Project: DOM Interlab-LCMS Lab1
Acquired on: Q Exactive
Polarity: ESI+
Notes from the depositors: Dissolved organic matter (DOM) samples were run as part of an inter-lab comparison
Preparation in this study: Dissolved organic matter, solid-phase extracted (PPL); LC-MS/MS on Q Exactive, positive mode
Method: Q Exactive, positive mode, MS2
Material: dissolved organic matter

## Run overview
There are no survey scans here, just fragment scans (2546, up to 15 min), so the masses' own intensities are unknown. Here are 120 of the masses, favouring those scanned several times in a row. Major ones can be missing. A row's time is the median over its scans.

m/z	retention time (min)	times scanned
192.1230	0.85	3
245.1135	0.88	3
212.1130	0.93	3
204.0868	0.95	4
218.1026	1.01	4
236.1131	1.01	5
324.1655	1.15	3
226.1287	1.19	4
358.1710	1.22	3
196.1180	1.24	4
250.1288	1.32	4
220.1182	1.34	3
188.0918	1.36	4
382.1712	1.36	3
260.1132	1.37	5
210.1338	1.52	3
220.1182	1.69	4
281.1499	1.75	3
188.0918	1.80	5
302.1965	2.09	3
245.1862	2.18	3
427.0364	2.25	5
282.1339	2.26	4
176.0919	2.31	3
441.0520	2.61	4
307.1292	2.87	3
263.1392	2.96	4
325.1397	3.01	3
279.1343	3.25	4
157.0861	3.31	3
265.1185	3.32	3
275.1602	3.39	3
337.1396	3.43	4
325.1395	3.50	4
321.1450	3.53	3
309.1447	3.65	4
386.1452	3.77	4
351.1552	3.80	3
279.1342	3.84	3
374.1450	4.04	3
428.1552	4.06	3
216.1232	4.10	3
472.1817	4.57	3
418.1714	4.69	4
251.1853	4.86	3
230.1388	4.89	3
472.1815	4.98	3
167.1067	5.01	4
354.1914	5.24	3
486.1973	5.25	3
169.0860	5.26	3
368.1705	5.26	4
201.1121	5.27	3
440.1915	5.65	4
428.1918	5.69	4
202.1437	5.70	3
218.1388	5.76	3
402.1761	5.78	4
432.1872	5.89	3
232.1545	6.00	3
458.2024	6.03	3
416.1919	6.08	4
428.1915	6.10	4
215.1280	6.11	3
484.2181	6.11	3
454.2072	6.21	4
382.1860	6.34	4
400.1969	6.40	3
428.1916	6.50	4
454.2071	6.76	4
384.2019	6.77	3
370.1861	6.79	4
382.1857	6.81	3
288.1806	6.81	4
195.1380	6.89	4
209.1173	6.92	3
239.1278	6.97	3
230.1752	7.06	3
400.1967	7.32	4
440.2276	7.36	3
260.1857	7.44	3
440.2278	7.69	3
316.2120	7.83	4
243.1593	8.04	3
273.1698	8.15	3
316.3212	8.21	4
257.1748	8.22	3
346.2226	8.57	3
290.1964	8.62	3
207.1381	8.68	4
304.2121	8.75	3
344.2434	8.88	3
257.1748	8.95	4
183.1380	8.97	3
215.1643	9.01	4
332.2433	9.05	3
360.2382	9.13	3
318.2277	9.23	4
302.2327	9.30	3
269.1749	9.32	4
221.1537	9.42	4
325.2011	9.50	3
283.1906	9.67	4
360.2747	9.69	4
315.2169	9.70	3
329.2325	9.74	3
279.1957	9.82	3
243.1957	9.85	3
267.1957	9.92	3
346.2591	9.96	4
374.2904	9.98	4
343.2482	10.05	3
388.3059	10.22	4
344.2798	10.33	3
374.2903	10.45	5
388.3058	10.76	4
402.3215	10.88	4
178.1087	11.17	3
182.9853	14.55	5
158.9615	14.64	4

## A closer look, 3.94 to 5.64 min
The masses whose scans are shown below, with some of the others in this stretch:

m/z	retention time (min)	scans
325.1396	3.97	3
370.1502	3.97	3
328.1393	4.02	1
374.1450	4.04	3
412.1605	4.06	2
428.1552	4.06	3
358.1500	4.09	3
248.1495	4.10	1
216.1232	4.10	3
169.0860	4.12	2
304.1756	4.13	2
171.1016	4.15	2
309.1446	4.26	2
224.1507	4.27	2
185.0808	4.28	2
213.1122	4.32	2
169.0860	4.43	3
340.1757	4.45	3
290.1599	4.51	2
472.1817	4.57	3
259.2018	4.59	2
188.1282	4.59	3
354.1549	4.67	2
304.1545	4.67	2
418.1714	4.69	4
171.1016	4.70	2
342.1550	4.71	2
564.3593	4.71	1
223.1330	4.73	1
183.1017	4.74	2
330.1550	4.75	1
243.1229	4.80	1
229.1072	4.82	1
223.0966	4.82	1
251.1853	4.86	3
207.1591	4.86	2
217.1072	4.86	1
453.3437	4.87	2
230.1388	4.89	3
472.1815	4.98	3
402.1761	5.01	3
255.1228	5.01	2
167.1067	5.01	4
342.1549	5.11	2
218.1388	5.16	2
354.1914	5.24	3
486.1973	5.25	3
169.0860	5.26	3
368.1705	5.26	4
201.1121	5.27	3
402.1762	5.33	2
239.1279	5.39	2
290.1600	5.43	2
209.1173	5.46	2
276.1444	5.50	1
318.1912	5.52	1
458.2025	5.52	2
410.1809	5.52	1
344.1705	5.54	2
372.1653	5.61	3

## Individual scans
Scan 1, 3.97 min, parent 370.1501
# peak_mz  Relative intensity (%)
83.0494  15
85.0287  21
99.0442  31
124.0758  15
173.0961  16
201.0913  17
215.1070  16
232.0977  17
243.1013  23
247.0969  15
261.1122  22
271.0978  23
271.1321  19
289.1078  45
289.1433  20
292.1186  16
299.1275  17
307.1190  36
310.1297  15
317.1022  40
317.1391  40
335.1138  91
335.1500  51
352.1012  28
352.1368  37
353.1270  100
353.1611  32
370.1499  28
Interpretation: The ion is C17H24NO8+.
Peak assignments: 370.1499 = C17H24NO8+ (precursor); 335.1138 = C17H19O7+ (loss of H2O + NH3); 317.1022 = C17H17O6+ (loss of 2 H2O + NH3); 310.1297 = C15H20NO6+ (loss of C2H4O2); 292.1186 = C15H18NO5+ (loss of C2H6O3); 289.1078 = C16H17O5+; 261.1122 = C15H17O4+; 247.0969 = C14H15O4+; 243.1013 = C15H15O3+; 232.0977 = C13H14NO3+; 215.1070 = C14H15O2+; 201.0913 = C13H13O2+; 173.0961 = C12H13O+; 99.0442 = C5H7O2+; 85.0287 = C4H5O2+; 83.0494 = C5H7O+

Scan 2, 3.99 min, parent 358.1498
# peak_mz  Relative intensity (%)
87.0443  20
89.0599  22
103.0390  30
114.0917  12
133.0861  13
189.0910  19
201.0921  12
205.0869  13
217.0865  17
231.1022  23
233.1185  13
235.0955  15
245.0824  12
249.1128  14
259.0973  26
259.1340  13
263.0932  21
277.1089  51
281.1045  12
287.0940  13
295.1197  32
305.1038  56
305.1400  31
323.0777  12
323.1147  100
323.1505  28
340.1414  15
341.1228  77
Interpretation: C16H24NO8+; most likely C16H20O8 as [M+NH4]+. No structure assigned.

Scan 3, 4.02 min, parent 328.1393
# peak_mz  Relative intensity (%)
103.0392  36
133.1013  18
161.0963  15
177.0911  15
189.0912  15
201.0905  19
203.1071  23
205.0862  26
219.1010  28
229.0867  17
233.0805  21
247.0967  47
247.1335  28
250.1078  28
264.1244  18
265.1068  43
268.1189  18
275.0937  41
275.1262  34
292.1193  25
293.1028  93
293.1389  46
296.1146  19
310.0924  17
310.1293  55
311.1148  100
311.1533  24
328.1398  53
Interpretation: The ion is C15H22NO7+.
Peak assignments: 328.1398 = C15H22NO7+ (precursor); 310.1293 = C15H20NO6+ (loss of H2O); 293.1028 = C15H17O6+ (loss of H2O + NH3); 268.1189 = C13H18NO5+ (loss of C2H4O2); 265.1068 = C14H17O5+ (loss of CH5NO2); 250.1078 = C13H16NO4+ (loss of C2H6O3); 247.0967 = C14H15O4+; 233.0805 = C13H13O4+; 229.0867 = C14H13O3+; 219.1010 = C13H15O3+; 205.0862 = C12H13O3+; 203.1071 = C13H15O2+; 201.0905 = C13H13O2+; 189.0912 = C12H13O2+; 177.0911 = C11H13O2+; 161.0963 = C11H13O+; 133.1013 = C10H13+; 103.0392 = C4H7O3+

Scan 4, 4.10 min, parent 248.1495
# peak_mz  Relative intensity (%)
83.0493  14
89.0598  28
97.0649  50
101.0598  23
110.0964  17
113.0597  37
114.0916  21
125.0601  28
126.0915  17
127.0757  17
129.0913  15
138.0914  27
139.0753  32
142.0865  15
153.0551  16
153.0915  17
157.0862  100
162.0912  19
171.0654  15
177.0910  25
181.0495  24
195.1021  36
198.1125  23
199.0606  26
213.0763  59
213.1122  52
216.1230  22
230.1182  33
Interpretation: Tentative composition C11H22NO5+.
Peak assignments: 216.1230 = C10H18NO4+ (loss of CH4O); 213.1122 = C11H17O4+ (loss of H2O + NH3); 198.1125 = C10H16NO3+; 195.1021 = C11H15O3+ (loss of 2 H2O + NH3); 177.0910 = C11H13O2+; 171.0654 = C8H11O4+; 162.0912 = C10H12NO+; 157.0862 = C8H13O3+ (loss of C3H9NO2); 153.0915 = C9H13O2+; 153.0551 = C8H9O3+; 139.0753 = C8H11O2+; 129.0913 = C7H13O2+; 127.0757 = C7H11O2+; 125.0601 = C7H9O2+; 113.0597 = C6H9O2+; 101.0598 = C5H9O2+; 97.0649 = C6H9O+; 89.0598 = C4H9O2+; 83.0493 = C5H7O+

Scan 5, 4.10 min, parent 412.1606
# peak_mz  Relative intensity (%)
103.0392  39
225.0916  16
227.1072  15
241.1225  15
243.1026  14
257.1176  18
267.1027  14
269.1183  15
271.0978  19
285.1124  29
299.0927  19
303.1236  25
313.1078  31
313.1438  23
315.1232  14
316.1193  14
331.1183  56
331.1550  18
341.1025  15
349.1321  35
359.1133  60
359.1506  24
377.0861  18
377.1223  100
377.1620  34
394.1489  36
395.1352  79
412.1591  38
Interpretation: The ion is C19H26NO9+.
Peak assignments: 412.1591 = C19H26NO9+ (precursor); 395.1352 = C19H23O9+ (loss of NH3); 394.1489 = C19H24NO8+ (loss of H2O); 359.1133 = C19H19O7+ (loss of 2 H2O + NH3); 341.1025 = C19H17O6+; 331.1183 = C18H19O6+; 316.1193 = C17H18NO5+; 315.1232 = C18H19O5+; 313.1078 = C18H17O5+; 303.1236 = C17H19O5+; 299.0927 = C17H15O5+; 285.1124 = C17H17O4+; 269.1183 = C17H17O3+; 267.1027 = C17H15O3+; 257.1176 = C16H17O3+; 243.1026 = C15H15O3+; 241.1225 = C16H17O2+; 227.1072 = C15H15O2+; 225.0916 = C15H13O2+; 103.0392 = C4H7O3+

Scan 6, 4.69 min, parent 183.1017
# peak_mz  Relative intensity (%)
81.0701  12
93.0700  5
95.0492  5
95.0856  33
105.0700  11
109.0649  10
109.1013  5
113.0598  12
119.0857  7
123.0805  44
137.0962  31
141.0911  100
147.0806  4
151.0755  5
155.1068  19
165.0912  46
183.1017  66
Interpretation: The ion is C10H15O3+.
Peak assignments: 183.1017 = C10H15O3+ (precursor); 165.0912 = C10H13O2+ (loss of H2O); 155.1068 = C9H15O2+ (loss of CO); 151.0755 = C9H11O2+ (loss of CH4O); 147.0806 = C10H11O+ (loss of 2 H2O); 141.0911 = C8H13O2+ (loss of C2H2O); 137.0962 = C9H13O+ (loss of CH2O2); 123.0805 = C8H11O+ (loss of C2H4O2); 119.0857 = C9H11+ (loss of CH2O2 + H2O); 113.0598 = C6H9O2+ (loss of C4H6O); 109.1013 = C8H13+ (loss of C2H2O3); 109.0649 = C7H9O+ (loss of C3H6O2); 105.0700 = C8H9+ (loss of C2H6O3); 95.0856 = C7H11+ (loss of C3H4O3); 95.0492 = C6H7O+ (loss of C4H8O2); 93.0700 = C7H9+ (loss of C3H6O3); 81.0701 = C6H9+

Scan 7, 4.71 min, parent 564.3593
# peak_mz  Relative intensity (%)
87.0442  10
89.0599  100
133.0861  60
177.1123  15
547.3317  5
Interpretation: [M+NH4]+, C24H50O13, OCCOCCOCCOCCOCCOCCOCCOCCOCCOCCOCCOCCO, dodecaethylene glycol [level 2] A positional isomer or stereoisomer could give the same spectrum. Belongs to Organic oxygen compounds / Organooxygen compounds.
Peak assignments: 547.3317 = C24H51O13+ (loss of NH3); 177.1123 = C8H17O4+; 133.0861 = C6H13O3+; 89.0599 = C4H9O2+; 87.0442 = C4H7O2+

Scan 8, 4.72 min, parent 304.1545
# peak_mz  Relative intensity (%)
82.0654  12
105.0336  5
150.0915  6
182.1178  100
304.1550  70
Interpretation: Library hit: Cocaine; C17H21NO4; [M+H]+; COC(=O)C1C(OC(=O)c2ccccc2)CC2CCC1N2C. Class: Benzenoids / Benzene and substituted derivatives.
Peak assignments: 304.1550 = C17H22NO4+ (precursor); 182.1178 = C10H16NO2+; 150.0915 = C9H12NO+; 105.0336 = C7H5O+ benzoyl; 82.0654 = C5H8N+

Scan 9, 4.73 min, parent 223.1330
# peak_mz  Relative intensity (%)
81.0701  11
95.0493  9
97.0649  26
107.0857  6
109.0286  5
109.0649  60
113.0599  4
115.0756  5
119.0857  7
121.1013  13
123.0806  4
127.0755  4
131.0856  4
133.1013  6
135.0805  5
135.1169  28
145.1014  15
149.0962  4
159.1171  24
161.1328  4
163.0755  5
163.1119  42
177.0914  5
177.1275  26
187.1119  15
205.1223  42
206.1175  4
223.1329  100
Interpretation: The ion is C13H19O3+. May be an in-source fragment.
Peak assignments: 223.1329 = C13H19O3+ (precursor); 205.1223 = C13H17O2+ (loss of H2O); 187.1119 = C13H15O+ (loss of 2 H2O); 177.1275 = C12H17O+ (loss of CH2O2); 177.0914 = C11H13O2+ (loss of C2H6O); 163.1119 = C11H15O+ (loss of C2H4O2); 163.0755 = C10H11O2+ (loss of C3H8O); 161.1328 = C12H17+ (loss of CH2O3); 159.1171 = C12H15+ (loss of CH2O2 + H2O); 149.0962 = C10H13O+ (loss of C3H6O2); 145.1014 = C11H13+ (loss of C2H6O3); 135.1169 = C10H15+ (loss of C3H4O3); 135.0805 = C9H11O+ (loss of C4H8O2); 133.1013 = C10H13+ (loss of C3H6O3); 131.0856 = C10H11+ (loss of C3H8O3); 127.0755 = C7H11O2+ (loss of C6H8O); 123.0806 = C8H11O+; 121.1013 = C9H13+; 119.0857 = C9H11+; 115.0756 = C6H11O2+; 113.0599 = C6H9O2+; 109.0649 = C7H9O+; 109.0286 = C6H5O2+; 107.0857 = C8H11+; 97.0649 = C6H9O+; 95.0493 = C6H7O+; 81.0701 = C6H9+

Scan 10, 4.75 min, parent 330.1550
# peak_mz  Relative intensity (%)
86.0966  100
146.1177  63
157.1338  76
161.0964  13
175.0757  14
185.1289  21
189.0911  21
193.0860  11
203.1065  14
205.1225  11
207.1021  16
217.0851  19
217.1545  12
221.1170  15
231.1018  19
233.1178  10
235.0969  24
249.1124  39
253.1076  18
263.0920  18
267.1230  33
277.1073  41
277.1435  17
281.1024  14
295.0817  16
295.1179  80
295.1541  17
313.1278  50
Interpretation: The ion is C15H24NO7+.
Peak assignments: 313.1278 = C15H21O7+ (loss of NH3); 295.1179 = C15H19O6+ (loss of H2O + NH3); 281.1024 = C14H17O6+; 277.1073 = C15H17O5+ (loss of 2 H2O + NH3); 267.1230 = C14H19O5+ (loss of CH5NO2); 263.0920 = C14H15O5+; 253.1076 = C13H17O5+ (loss of C2H7NO2); 249.1124 = C14H17O4+; 235.0969 = C13H15O4+; 233.1178 = C14H17O3+; 231.1018 = C14H15O3+; 221.1170 = C13H17O3+; 207.1021 = C12H15O3+; 205.1225 = C13H17O2+; 203.1065 = C13H15O2+; 193.0860 = C11H13O3+; 189.0911 = C12H13O2+; 175.0757 = C11H11O2+; 161.0964 = C11H13O+

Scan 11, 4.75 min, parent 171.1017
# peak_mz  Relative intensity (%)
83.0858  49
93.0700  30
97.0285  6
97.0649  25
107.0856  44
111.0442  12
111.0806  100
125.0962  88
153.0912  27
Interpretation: The ion is C9H15O3+. Class: Lactones.
Peak assignments: 153.0912 = C9H13O2+ (loss of H2O); 125.0962 = C8H13O+ (loss of CH2O2); 111.0806 = C7H11O+ (loss of C2H4O2); 111.0442 = C6H7O2+ (loss of C3H8O); 107.0856 = C8H11+ (loss of CH2O2 + H2O); 97.0649 = C6H9O+ (loss of C3H6O2); 97.0285 = C5H5O2+ (loss of C4H10O); 93.0700 = C7H9+ (loss of C2H6O3); 83.0858 = C6H11+ (loss of C3H4O3)

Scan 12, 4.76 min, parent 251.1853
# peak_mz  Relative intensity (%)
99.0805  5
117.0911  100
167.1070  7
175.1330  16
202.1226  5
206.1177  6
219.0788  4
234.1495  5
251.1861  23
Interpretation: C12H27O5+; most likely C12H26O5 as [M+H]+. No structure assigned. Class: Organooxygen compounds.
Peak assignments: 251.1861 = C12H27O5+ (precursor); 175.1330 = C9H19O3+ (loss of C3H8O2); 167.1070 = C10H15O2+; 117.0911 = C6H13O2+; 99.0805 = C6H11O+
Chance of each structure for C12H26O5 [M+H]+: CC(O)COCC(C)OC(C)COCC(C)O: 0.29; Tetrapropylene glycol, CC(O)COC(C)COC(C)COC(C)CO: 0.18; CC(O)COC(C)COCC(C)OCC(C)O: 0.17; 1-[2-[2-(2-hydroxypropoxy)propoxy]propoxy]propan-2-ol, CC(O)COCC(C)OCC(C)OCC(C)O: 0.09; 3-[3-[3-(3-hydroxypropoxy)propoxy]propoxy]propan-1-ol, OCCCOCCCOCCCOCCCO: 0.09; not listed: 0.18

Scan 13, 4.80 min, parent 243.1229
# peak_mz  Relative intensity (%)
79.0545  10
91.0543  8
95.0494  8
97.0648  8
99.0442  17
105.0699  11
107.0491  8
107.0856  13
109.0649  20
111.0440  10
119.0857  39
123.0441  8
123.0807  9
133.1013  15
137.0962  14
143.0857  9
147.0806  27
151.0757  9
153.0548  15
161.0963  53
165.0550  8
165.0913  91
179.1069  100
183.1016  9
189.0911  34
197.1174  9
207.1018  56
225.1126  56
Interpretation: The ion is C12H19O5+.
Peak assignments: 225.1126 = C12H17O4+ (loss of H2O); 207.1018 = C12H15O3+ (loss of 2 H2O); 197.1174 = C11H17O3+ (loss of CH2O2); 189.0911 = C12H13O2+ (loss of 3 H2O); 183.1016 = C10H15O3+ (loss of C2H4O2); 179.1069 = C11H15O2+ (loss of CH2O2 + H2O); 165.0913 = C10H13O2+ (loss of C2H6O3); 165.0550 = C9H9O3+; 161.0963 = C11H13O+; 153.0548 = C8H9O3+ (loss of C4H10O2); 151.0757 = C9H11O2+ (loss of C3H8O3); 147.0806 = C10H11O+; 143.0857 = C11H11+; 137.0962 = C9H13O+; 133.1013 = C10H13+; 123.0807 = C8H11O+; 123.0441 = C7H7O2+; 119.0857 = C9H11+; 111.0440 = C6H7O2+; 109.0649 = C7H9O+; 107.0856 = C8H11+; 107.0491 = C7H7O+; 105.0699 = C8H9+; 99.0442 = C5H7O2+; 97.0648 = C6H9O+; 95.0494 = C6H7O+; 91.0543 = C7H7+; 79.0545 = C6H7+

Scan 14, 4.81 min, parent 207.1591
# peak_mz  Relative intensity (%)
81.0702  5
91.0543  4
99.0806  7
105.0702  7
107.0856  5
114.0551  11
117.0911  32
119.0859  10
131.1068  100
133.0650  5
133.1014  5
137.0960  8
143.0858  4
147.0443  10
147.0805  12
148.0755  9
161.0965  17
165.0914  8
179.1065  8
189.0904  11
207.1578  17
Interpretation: C10H23O4+; most likely C10H22O4 as [M+H]+. No structure assigned.
Peak assignments: 207.1578 = C10H23O4+ (precursor); 137.0960 = C9H13O+; 131.1068 = C7H15O2+ (loss of C3H8O2); 119.0859 = C9H11+; 117.0911 = C6H13O2+ (loss of C4H10O2); 107.0856 = C8H11+; 105.0702 = C8H9+; 99.0806 = C6H11O+; 91.0543 = C7H7+; 81.0702 = C6H9+

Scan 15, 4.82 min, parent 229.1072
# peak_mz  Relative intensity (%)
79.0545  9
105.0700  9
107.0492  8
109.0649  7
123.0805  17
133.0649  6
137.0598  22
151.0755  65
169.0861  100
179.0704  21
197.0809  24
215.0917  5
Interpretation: C11H17O5+; most likely C11H16O5 as [M+H]+. No structure assigned.
Peak assignments: 215.0917 = C10H15O5+ (loss of CH2); 197.0809 = C10H13O4+ (loss of CH4O); 179.0704 = C10H11O3+; 169.0861 = C9H13O3+ (loss of C2H4O2); 151.0755 = C9H11O2+ (loss of C2H6O3); 137.0598 = C8H9O2+ (loss of C3H8O3); 133.0649 = C9H9O+; 123.0805 = C8H11O+; 109.0649 = C7H9O+; 107.0492 = C7H7O+; 105.0700 = C8H9+; 79.0545 = C6H7+

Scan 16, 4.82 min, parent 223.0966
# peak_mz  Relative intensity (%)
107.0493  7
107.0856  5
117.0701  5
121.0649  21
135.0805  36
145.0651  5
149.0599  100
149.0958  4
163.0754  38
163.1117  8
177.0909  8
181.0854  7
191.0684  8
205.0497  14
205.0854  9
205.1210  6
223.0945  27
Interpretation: The ion is C12H15O4+.
Peak assignments: 223.0945 = C12H15O4+ (precursor); 205.0854 = C12H13O3+ (loss of H2O); 181.0854 = C10H13O3+ (loss of C2H2O); 177.0909 = C11H13O2+ (loss of CH2O2); 163.0754 = C10H11O2+ (loss of C2H4O2); 149.0958 = C10H13O+ (loss of C2H2O3); 149.0599 = C9H9O2+ (loss of C3H6O2); 145.0651 = C10H9O+ (loss of C2H6O3); 135.0805 = C9H11O+ (loss of C3H4O3); 121.0649 = C8H9O+; 117.0701 = C9H9+; 107.0856 = C8H11+; 107.0493 = C7H7O+

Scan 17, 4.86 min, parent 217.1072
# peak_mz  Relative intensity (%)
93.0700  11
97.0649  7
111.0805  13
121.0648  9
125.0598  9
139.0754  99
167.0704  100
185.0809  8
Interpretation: C10H17O5+; most likely C10H16O5 as [M+H]+. No structure assigned.
Peak assignments: 185.0809 = C9H13O4+ (loss of CH4O); 167.0704 = C9H11O3+; 139.0754 = C8H11O2+ (loss of C2H6O3); 125.0598 = C7H9O2+ (loss of C3H8O3); 121.0648 = C8H9O+; 111.0805 = C7H11O+; 97.0649 = C6H9O+; 93.0700 = C7H9+

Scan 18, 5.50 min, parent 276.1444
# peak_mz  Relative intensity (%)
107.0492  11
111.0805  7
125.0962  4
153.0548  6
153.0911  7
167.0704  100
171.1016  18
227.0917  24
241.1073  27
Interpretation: C12H22NO6+; most likely C12H18O6 as [M+NH4]+. No structure assigned.
Peak assignments: 241.1073 = C12H17O5+ (loss of H2O + NH3); 227.0917 = C11H15O5+; 171.1016 = C9H15O3+; 167.0704 = C9H11O3+; 153.0911 = C9H13O2+; 125.0962 = C8H13O+; 111.0805 = C7H11O+; 107.0492 = C7H7O+

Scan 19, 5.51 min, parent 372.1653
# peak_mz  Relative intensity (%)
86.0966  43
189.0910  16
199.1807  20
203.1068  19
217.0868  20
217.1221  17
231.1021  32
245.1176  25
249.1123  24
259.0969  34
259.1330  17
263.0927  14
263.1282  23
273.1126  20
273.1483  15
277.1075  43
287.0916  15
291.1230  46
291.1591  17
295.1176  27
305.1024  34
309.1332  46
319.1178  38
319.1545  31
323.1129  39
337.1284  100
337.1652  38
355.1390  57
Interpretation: The ion is C17H26NO8+.
Peak assignments: 355.1390 = C17H23O8+ (loss of NH3); 337.1284 = C17H21O7+ (loss of H2O + NH3); 323.1129 = C16H19O7+; 319.1178 = C17H19O6+ (loss of 2 H2O + NH3); 309.1332 = C16H21O6+ (loss of CH5NO2); 305.1024 = C16H17O6+; 295.1176 = C15H19O6+ (loss of C2H7NO2); 291.1230 = C16H19O5+; 287.0916 = C16H15O5+; 277.1075 = C15H17O5+; 273.1126 = C16H17O4+; 263.1282 = C15H19O4+; 259.1330 = C16H19O3+; 259.0969 = C15H15O4+; 249.1123 = C14H17O4+; 245.1176 = C15H17O3+; 231.1021 = C14H15O3+; 217.1221 = C14H17O2+; 203.1068 = C13H15O2+; 189.0910 = C12H13O2+

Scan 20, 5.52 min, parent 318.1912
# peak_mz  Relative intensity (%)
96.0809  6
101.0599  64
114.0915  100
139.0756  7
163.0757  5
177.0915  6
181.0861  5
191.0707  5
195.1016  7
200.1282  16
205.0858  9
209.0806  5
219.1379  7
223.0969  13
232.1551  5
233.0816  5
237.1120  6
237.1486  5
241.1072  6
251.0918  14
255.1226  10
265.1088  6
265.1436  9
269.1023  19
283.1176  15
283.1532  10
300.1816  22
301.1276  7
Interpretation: Tentative composition C15H28NO6+.
Peak assignments: 300.1816 = C15H26NO5+ (loss of H2O); 265.1436 = C15H21O4+ (loss of 2 H2O + NH3); 255.1226 = C13H19O5+; 241.1072 = C12H17O5+; 237.1486 = C14H21O3+; 237.1120 = C13H17O4+; 232.1551 = C11H22NO4+ (loss of C4H6O2); 223.0969 = C12H15O4+; 219.1379 = C14H19O2+; 205.0858 = C12H13O3+; 200.1282 = C10H18NO3+; 163.0757 = C10H11O2+; 139.0756 = C8H11O2+; 101.0599 = C5H9O2+

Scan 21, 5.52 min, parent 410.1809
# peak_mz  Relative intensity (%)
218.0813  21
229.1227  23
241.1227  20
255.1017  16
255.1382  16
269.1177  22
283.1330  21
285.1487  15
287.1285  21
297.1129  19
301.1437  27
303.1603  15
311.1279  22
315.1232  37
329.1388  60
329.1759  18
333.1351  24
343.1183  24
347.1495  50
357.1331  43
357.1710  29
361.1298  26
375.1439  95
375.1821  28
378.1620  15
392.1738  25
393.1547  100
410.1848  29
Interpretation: The ion is C20H28NO8+.
Peak assignments: 410.1848 = C20H28NO8+ (precursor); 393.1547 = C20H25O8+ (loss of NH3); 375.1439 = C20H23O7+ (loss of H2O + NH3); 357.1331 = C20H21O6+ (loss of 2 H2O + NH3); 347.1495 = C19H23O6+ (loss of CH5NO2); 343.1183 = C19H19O6+; 329.1388 = C19H21O5+; 315.1232 = C18H19O5+; 311.1279 = C19H19O4+; 303.1603 = C18H23O4+; 301.1437 = C18H21O4+; 297.1129 = C18H17O4+; 287.1285 = C17H19O4+; 285.1487 = C18H21O3+; 283.1330 = C18H19O3+; 269.1177 = C17H17O3+; 255.1382 = C17H19O2+; 241.1227 = C16H17O2+; 229.1227 = C15H17O2+; 218.0813 = C12H12NO3+

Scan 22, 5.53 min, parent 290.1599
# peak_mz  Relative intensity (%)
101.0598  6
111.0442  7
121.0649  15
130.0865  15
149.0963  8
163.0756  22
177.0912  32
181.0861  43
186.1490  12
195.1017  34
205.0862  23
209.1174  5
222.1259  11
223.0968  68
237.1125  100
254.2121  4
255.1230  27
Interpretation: The ion is C13H24NO6+.
Peak assignments: 255.1230 = C13H19O5+ (loss of H2O + NH3); 237.1125 = C13H17O4+ (loss of 2 H2O + NH3); 223.0968 = C12H15O4+; 209.1174 = C12H17O3+; 205.0862 = C12H13O3+; 195.1017 = C11H15O3+; 186.1490 = C10H20NO2+; 181.0861 = C10H13O3+; 177.0912 = C11H13O2+; 163.0756 = C10H11O2+; 149.0963 = C10H13O+; 121.0649 = C8H9O+; 111.0442 = C6H7O2+; 101.0598 = C5H9O2+

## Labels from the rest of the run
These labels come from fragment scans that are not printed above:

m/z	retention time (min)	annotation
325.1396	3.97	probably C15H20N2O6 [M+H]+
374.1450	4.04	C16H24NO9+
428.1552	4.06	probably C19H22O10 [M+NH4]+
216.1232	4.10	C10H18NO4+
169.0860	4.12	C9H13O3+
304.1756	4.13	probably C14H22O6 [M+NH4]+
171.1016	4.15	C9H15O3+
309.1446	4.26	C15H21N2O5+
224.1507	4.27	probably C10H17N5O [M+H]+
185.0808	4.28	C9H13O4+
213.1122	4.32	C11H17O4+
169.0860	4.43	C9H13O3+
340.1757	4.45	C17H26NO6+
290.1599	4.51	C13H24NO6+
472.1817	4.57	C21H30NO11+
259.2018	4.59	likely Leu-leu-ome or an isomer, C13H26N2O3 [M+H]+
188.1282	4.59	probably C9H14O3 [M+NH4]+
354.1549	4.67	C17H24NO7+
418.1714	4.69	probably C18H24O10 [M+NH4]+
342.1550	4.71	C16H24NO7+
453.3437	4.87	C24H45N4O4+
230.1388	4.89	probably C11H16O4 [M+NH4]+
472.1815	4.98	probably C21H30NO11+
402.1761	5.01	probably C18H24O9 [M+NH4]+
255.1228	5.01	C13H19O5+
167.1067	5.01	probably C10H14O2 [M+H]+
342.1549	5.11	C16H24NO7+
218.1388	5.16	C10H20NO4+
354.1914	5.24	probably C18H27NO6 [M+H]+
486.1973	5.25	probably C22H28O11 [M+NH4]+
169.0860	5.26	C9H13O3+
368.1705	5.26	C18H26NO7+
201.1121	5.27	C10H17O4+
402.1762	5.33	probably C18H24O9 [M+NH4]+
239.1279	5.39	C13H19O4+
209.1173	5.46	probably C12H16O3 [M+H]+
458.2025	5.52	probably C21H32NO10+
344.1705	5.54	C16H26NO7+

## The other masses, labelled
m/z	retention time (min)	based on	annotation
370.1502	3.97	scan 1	C17H24NO8+
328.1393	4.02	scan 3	C15H22NO7+
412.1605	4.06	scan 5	C19H26NO9+
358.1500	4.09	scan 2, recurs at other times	probably C16H20O8 [M+NH4]+ (perhaps background, or a peak's tail)
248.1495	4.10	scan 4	tentatively C11H22NO5+
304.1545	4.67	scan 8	putatively Cocaine, C17H21NO4 [M+H]+
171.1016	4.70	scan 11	C9H15O3+
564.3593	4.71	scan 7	putatively dodecaethylene glycol, C24H50O13 [M+NH4]+, usually a lab contaminant
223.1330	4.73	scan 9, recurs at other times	C13H19O3+ (perhaps background, or a peak's tail)
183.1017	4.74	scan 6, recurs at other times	C10H15O3+ (perhaps background, or a peak's tail)
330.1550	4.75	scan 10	C15H24NO7+
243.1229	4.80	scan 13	C12H19O5+
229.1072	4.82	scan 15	probably C11H16O5 [M+H]+
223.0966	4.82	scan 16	C12H15O4+
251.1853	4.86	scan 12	probably C12H26O5 [M+H]+
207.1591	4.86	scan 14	probably C10H22O4 [M+H]+
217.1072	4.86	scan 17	probably C10H16O5 [M+H]+
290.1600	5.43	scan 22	C13H24NO6+
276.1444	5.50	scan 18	probably C12H18O6 [M+NH4]+
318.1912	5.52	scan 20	tentatively C15H28NO6+
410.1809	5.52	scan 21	C20H28NO8+
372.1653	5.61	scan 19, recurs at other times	C17H26NO8+ (perhaps background, or a peak's tail)